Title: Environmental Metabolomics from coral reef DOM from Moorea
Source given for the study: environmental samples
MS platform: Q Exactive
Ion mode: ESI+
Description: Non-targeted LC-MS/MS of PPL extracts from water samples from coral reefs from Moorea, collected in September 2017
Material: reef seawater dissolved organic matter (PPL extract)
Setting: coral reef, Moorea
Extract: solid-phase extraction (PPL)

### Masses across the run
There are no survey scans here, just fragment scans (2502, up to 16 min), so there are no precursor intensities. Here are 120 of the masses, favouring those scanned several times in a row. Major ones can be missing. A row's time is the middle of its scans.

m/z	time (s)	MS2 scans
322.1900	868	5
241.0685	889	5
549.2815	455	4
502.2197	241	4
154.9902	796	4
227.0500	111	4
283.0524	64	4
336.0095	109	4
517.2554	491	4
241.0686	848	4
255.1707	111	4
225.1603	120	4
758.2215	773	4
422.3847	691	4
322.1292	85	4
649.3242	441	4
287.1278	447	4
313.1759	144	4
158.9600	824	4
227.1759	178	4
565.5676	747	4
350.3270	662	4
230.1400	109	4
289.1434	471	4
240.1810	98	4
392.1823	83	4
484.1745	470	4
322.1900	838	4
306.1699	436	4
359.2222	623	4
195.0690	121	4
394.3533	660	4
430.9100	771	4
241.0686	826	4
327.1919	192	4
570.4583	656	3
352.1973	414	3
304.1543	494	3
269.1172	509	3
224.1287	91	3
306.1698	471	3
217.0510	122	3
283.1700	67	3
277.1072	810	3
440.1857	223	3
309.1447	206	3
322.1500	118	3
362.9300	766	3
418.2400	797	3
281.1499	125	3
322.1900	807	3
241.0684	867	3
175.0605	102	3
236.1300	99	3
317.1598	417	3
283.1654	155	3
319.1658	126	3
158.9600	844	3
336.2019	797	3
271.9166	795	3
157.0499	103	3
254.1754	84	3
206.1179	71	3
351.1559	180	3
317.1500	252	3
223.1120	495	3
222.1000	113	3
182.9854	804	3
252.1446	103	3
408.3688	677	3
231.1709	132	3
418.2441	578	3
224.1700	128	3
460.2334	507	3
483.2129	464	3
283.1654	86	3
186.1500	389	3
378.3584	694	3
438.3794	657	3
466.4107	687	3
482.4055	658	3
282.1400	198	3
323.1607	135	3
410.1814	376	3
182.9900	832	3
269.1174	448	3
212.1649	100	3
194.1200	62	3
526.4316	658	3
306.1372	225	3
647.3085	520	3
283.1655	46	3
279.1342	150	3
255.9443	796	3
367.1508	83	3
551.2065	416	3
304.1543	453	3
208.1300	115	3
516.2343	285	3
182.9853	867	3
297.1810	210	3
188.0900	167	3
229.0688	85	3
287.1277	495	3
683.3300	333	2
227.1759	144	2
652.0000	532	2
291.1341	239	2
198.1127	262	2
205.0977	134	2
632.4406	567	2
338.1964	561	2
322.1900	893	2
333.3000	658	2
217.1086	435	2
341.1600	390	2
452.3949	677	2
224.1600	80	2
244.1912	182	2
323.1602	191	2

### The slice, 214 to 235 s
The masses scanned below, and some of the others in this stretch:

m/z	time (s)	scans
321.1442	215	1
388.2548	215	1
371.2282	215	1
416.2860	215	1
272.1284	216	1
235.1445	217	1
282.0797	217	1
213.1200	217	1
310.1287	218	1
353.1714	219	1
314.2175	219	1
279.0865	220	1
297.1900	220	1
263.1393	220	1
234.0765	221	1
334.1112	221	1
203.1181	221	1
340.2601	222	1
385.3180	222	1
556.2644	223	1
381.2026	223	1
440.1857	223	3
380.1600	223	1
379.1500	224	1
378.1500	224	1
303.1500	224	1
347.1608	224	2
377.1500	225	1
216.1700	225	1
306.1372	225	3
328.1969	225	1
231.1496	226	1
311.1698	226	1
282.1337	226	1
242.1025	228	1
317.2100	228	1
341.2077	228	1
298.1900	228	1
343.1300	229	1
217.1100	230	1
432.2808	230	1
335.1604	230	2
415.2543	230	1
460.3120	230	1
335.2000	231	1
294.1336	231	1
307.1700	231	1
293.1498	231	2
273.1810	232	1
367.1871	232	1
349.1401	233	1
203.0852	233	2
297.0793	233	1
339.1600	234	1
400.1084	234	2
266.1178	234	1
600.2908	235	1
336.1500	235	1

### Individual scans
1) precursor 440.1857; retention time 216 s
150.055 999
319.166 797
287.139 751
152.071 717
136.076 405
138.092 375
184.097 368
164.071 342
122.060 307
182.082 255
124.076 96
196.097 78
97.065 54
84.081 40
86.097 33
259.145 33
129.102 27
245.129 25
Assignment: Peaks explained: 319.166 C17H23N2O4+, 150.055 C8H8NO2+. C20H30N3O6S+; most likely C20H29N3O6S as [M+H]+. No structure assigned.

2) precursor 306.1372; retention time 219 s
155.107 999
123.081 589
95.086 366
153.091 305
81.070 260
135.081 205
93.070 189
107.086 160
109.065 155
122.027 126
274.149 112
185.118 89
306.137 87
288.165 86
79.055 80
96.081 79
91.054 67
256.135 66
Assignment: Peaks explained: 155.107 C9H15O2+, 123.081 C8H11O+. C13H24NO5S+; most likely C13H23NO5S as [M+H]+. No structure assigned.

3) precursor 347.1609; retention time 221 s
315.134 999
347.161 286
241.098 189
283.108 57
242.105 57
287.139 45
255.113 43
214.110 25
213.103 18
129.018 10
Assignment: Mass differences fit CH4O to 315.134. Assigned product ions: 315.134 C17H19N2O4+, 283.108 C16H15N2O3+, 241.098 C14H13N2O2+. Tentatively COc1cc(-c2nc3c(n2O)C(=O)CC(C)(C)C3)cc(OC)c1OC or a related isomer (C18H22N2O5, [M+H]+).

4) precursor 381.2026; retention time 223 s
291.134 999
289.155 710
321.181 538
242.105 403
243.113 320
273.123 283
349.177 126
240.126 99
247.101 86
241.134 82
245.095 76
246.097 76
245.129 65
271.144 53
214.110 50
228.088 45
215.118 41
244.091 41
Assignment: Mass differences fit CH4O to 349.177, C2H4O2 to 321.181. Candidate ion formulas, none certain: C19H29N2O6+, score 0.24.

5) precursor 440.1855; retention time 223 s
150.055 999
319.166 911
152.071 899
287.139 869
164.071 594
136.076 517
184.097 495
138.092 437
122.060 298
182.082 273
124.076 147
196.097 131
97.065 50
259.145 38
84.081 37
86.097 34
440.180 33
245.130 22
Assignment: C20H30N3O6S+; most likely C20H29N3O6S as [M+H]+. No structure assigned.

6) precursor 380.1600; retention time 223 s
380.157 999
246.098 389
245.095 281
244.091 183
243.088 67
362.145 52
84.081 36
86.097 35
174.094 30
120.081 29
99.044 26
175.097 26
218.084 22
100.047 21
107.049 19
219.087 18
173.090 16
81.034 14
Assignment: Small ions: 120.081 C8H10N+, 99.044 C5H7O2+, 86.097 C5H12N+, 84.081 C5H10N+.

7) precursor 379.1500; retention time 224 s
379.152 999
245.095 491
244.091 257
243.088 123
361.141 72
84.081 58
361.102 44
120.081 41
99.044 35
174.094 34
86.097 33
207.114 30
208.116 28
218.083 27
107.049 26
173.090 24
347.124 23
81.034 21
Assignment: The ion is C18H23N2O7+. A better scan would help confirm this.

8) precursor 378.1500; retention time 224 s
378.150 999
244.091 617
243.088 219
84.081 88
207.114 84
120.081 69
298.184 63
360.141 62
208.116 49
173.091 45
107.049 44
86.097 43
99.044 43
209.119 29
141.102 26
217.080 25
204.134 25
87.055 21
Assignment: Ion formula probably C17H21N4O6+. The selected precursor is its M+1 isotope peak.

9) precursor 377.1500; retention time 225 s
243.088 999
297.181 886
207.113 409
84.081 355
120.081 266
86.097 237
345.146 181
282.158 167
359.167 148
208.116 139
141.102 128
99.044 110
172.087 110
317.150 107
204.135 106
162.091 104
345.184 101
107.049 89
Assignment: Small ions: 141.102 C7H13N2O+, 120.081 C8H10N+, 99.044 C5H7O2+, 86.097 C5H12N+, 84.081 C5H10N+. Often a marker: 120.081 (phenylalanine immonium), 86.097 (leucine or isoleucine immonium), 84.081 (lysine or pipecolate immonium); isomers are possible.

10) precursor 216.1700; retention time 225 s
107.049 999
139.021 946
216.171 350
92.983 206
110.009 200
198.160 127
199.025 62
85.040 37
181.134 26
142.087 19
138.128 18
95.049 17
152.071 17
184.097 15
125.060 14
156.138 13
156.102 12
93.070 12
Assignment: Mass differences fit H2O to 198.160.

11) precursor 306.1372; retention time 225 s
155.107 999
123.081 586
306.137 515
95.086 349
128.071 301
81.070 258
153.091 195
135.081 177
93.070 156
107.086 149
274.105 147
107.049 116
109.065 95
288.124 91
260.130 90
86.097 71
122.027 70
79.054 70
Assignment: Peaks explained: 155.107 C9H15O2+, 123.081 C8H11O+, 95.086 C7H11+. C13H24NO5S+; most likely C13H23NO5S as [M+H]+. No structure assigned.

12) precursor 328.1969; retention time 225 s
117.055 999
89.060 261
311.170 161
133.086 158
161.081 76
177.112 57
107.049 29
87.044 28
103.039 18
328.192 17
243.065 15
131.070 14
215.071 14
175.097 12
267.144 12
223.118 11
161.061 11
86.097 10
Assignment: Mass differences fit NH3 to 311.170. Fragments: 311.170 C13H27O8+, 177.112 C8H17O4+, 161.081 C7H13O4+, 133.086 C6H13O3+, 117.055 C5H9O3+, 89.060 C4H9O2+. [M+NH4]+ of C13H26O8, probably COC(=O)COCCOCCOCCOCCOCCO. Class: Carboxylic acids and derivatives.
Possible structures for C13H26O8 [M+NH4]+ (probability): COC(=O)COCCOCCOCCOCCOCCO: 0.73; other: 0.27

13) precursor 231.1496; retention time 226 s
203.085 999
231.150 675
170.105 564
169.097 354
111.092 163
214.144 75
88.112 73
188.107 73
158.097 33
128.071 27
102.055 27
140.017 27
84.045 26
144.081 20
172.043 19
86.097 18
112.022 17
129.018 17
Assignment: Small ions: 111.092 C6H11N2+.

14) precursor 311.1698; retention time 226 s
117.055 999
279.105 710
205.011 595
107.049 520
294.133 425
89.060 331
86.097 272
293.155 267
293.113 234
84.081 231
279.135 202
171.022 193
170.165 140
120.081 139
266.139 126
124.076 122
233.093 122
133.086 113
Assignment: Comes out with scan 12, and together they fit one molecule, C13H26O8, as [M+NH4]+ there and [M+H]+ here. From this scan alone: Small ions: 117.055 C5H9O3+, 107.049 C7H7O+, 89.060 C4H9O2+, 86.097 C5H12N+, 84.081 C5H10N+. Often a marker: 89.060 (polyethylene glycol unit), 86.097 (leucine or isoleucine immonium), 84.081 (lysine or pipecolate immonium); isomers are possible.

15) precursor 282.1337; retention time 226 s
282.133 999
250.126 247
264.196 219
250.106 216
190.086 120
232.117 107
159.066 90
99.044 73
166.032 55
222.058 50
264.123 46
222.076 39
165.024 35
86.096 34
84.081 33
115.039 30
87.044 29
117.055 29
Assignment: Mass differences fit H2O to 264.123, CH4O to 250.106. The ion is C14H20NO5+. A better scan would help confirm this.

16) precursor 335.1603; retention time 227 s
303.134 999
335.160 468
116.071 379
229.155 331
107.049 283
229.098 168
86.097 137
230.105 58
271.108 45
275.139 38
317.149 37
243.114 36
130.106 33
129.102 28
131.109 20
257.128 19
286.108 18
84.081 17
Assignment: Fragments: 303.134 C16H19N2O4+, 229.098 C13H13N2O2+, 116.071 C5H10NO2+, 107.049 C7H7O+. Ion formula probably C17H23N2O5+.

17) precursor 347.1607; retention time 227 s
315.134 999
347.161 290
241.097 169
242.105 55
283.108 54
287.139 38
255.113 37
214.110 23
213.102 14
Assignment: Mass differences fit CH4O to 315.134. Peaks explained: 315.134 C17H19N2O4+, 283.108 C16H15N2O3+, 241.097 C14H13N2O2+. Tentatively COc1cc(-c2nc3c(n2O)C(=O)CC(C)(C)C3)cc(OC)c1OC or a related isomer (C18H22N2O5, [M+H]+).

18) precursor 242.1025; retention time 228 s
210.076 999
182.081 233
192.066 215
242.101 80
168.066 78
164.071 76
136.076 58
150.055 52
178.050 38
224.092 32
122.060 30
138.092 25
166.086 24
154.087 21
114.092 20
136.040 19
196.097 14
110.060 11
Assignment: Fragment formulas: 210.076 C10H12NO4+, 182.081 C9H12NO3+. C11H16NO5+; most likely C11H15NO5 as [M+H]+. No structure assigned.

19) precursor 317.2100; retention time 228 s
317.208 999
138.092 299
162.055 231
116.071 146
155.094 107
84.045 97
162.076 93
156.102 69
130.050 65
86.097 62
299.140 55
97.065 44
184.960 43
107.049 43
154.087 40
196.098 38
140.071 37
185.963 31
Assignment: Small ions: 138.092 C8H12NO+, 116.071 C5H10NO2+, 97.065 C6H9O+, 86.097 C5H12N+, 84.045 C4H6NO+. Often a marker: 86.097 (leucine or isoleucine immonium), 84.045 (glutamate or glutamine fragment); isomers are possible.

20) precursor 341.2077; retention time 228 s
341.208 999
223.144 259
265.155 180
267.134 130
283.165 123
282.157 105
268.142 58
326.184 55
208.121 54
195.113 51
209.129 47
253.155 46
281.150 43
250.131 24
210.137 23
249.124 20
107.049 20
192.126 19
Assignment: Candidate ion formulas, none certain: C17H29N2O5+, score 0.57. If C17H29N2O5+: fragment formulas: 267.134 C13H19N2O4+, 265.155 C14H21N2O3+, 223.144 C12H19N2O2+.

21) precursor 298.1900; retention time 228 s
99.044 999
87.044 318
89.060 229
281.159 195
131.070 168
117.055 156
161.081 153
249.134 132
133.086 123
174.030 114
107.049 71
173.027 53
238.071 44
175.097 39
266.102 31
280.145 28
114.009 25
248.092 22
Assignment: Small ions: 133.086 C6H13O3+, 107.049 C7H7O+, 89.060 C4H9O2+, 87.044 C4H7O2+. Often a marker: 89.060 (polyethylene glycol unit); isomers are possible.

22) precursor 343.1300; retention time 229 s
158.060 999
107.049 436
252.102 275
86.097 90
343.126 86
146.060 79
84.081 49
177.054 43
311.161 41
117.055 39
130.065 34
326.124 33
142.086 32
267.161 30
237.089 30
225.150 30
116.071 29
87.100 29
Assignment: Small ions: 107.049 C7H7O+, 86.097 C5H12N+. Candidate ion formulas, none certain: C18H19N2O5+, score 0.15.

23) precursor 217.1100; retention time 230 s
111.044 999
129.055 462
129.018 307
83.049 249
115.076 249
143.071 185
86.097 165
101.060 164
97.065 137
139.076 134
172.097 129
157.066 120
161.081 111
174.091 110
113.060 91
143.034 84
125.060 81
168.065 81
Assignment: Small ions: 97.065 C6H9O+, 86.097 C5H12N+, 83.049 C5H7O+. Often a marker: 86.097 (leucine or isoleucine immonium); isomers are possible.

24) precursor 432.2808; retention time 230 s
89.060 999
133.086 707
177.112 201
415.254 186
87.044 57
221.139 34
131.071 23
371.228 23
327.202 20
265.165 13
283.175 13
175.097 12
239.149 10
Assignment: Mass differences fit NH3 to 415.254. Assigned ions: 415.254 C18H39O10+, 177.112 C8H17O4+, 133.086 C6H13O3+, 89.060 C4H9O2+, 87.044 C4H7O2+. [M+NH4]+ of C18H38O10, probably Nonaethylene glycol, OCCOCCOCCOCCOCCOCCOCCOCCOCCO. Class: Organooxygen compounds.
Possible structures for C18H38O10 [M+NH4]+ (probability): Nonaethylene glycol, OCCOCCOCCOCCOCCOCCOCCOCCOCCO: 0.88; other: 0.12

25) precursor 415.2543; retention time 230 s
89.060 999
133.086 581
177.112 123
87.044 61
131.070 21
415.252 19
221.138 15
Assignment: Comes out with scan 24, and the two masses fit one molecule, C18H38O10, as [M+NH4]+ there and [M+H]+ here. Peaks explained: 133.086 C6H13O3+, 89.060 C4H9O2+. Level 3: C18H38O10 | [M+H]+ | Nonaethylene glycol or isomer | OCCOCCOCCOCCOCCOCCOCCOCCOCCO. Class: Organooxygen compounds.

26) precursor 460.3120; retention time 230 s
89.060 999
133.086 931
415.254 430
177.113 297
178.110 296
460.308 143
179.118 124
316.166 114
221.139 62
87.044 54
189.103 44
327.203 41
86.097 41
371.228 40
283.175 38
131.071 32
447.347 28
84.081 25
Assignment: Mass differences fit C2H7N to 415.254. Assigned ions: 415.254 C18H39O10+, 221.139 C10H21O5+, 177.113 C8H17O4+, 133.086 C6H13O3+, 89.060 C4H9O2+, 87.044 C4H7O2+. Tentatively PEG-10EO, CCOCCOCCOCCOCCOCCOCCOCCOCCOCCO (C20H42O10, [M+NH4]+). Class: Organooxygen compounds.
Possible structures for C20H42O10 [M+NH4]+ (probability): PEG-10EO, CCOCCOCCOCCOCCOCCOCCOCCOCCOCCO: 0.53; other: 0.47

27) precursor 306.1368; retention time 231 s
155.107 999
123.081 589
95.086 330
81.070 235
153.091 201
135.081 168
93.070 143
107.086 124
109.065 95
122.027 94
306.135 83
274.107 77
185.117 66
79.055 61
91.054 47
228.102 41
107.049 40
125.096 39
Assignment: Peaks explained: 155.107 C9H15O2+, 123.081 C8H11O+, 95.086 C7H11+, 81.070 C6H9+. Ion formula probably C13H24NO5S+.

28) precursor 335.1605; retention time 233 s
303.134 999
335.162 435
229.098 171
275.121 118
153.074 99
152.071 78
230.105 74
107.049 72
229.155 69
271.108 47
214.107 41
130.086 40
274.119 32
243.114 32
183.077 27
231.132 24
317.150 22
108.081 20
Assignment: Assigned product ions: 303.134 C16H19N2O4+, 229.098 C13H13N2O2+. Ion formula probably C17H23N2O5+.

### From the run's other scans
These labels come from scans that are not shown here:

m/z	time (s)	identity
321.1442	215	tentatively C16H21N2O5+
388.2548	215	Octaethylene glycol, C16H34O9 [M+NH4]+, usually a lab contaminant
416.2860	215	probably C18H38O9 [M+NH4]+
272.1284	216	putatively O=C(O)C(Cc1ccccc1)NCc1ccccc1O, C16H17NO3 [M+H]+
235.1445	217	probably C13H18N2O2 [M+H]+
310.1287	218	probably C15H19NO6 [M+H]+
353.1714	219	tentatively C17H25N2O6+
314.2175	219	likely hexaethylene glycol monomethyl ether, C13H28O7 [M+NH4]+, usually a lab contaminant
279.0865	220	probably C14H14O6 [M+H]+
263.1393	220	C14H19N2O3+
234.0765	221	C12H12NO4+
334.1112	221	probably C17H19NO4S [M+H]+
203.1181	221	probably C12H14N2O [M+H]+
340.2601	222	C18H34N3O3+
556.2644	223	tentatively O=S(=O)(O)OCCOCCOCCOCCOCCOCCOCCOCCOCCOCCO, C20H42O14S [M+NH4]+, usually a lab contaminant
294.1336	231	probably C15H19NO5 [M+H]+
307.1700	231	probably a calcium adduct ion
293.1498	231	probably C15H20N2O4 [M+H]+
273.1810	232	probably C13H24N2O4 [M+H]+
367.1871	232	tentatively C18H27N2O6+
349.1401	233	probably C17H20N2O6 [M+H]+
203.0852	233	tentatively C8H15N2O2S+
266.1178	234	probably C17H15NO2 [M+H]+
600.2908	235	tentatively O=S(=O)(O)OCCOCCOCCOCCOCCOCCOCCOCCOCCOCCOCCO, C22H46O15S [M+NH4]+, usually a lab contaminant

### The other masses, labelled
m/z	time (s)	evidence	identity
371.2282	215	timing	probably [M+H]+ of the molecule that gives 388.2548 (Octaethylene glycol), usually a lab contaminant
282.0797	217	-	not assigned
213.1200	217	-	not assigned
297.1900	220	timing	probably [M+H]+ of the molecule that gives 314.2175 (likely hexaethylene glycol monomethyl ether), usually a lab contaminant
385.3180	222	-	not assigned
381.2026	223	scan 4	not assigned
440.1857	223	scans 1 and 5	probably C20H29N3O6S [M+H]+
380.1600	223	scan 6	not assigned
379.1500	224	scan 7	probably C18H23N2O7+
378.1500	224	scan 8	perhaps an isotope peak of C17H21N4O6+
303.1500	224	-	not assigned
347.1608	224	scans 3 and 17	tentatively COc1cc(-c2nc3c(n2O)C(=O)CC(C)(C)C3)cc(OC)c1OC or an isomer, C18H22N2O5 [M+H]+
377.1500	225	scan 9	not assigned
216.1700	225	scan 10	not assigned
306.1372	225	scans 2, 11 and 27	probably C13H23NO5S [M+H]+
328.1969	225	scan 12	likely COC(=O)COCCOCCOCCOCCOCCO, C13H26O8 [M+NH4]+, usually a lab contaminant
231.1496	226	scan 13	not assigned
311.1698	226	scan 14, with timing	probably [M+H]+ of the molecule that gives 328.1969 (likely COC(=O)COCCOCCOCCOCCOCCO), usually a lab contaminant
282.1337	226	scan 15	probably C14H20NO5+
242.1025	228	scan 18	probably C11H15NO5 [M+H]+
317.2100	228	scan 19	not assigned
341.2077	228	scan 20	not assigned
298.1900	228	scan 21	not assigned
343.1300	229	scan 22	not assigned
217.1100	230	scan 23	not assigned
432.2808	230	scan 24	likely Nonaethylene glycol, C18H38O10 [M+NH4]+, usually a lab contaminant
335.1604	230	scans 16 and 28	tentatively C17H23N2O5+
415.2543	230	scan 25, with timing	probably [M+H]+ of the molecule that gives 432.2808 (likely Nonaethylene glycol), usually a lab contaminant
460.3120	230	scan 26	tentatively PEG-10EO, C20H42O10 [M+NH4]+, usually a lab contaminant
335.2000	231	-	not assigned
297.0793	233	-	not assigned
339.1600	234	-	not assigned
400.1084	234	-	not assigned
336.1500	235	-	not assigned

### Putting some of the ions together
- At 215 s, 2 masses probably come from one molecule, Octaethylene glycol (C16H34O9), usually a lab contaminant: 388.2548 [M+NH4]+ and 371.2282 [M+H]+.
- At 219 s, 2 masses probably come from one molecule, likely hexaethylene glycol monomethyl ether (C13H28O7), usually a lab contaminant: 314.2175 [M+NH4]+ and 297.1900 [M+H]+.
- At 225 s, 2 masses probably come from one molecule, likely COC(=O)COCCOCCOCCOCCOCCO (C13H26O8), usually a lab contaminant: 328.1969 [M+NH4]+ and 311.1698 [M+H]+.
- At 230 s, 2 masses probably come from one molecule, likely Nonaethylene glycol (C18H38O10), usually a lab contaminant: 432.2808 [M+NH4]+ and 415.2543 [M+H]+.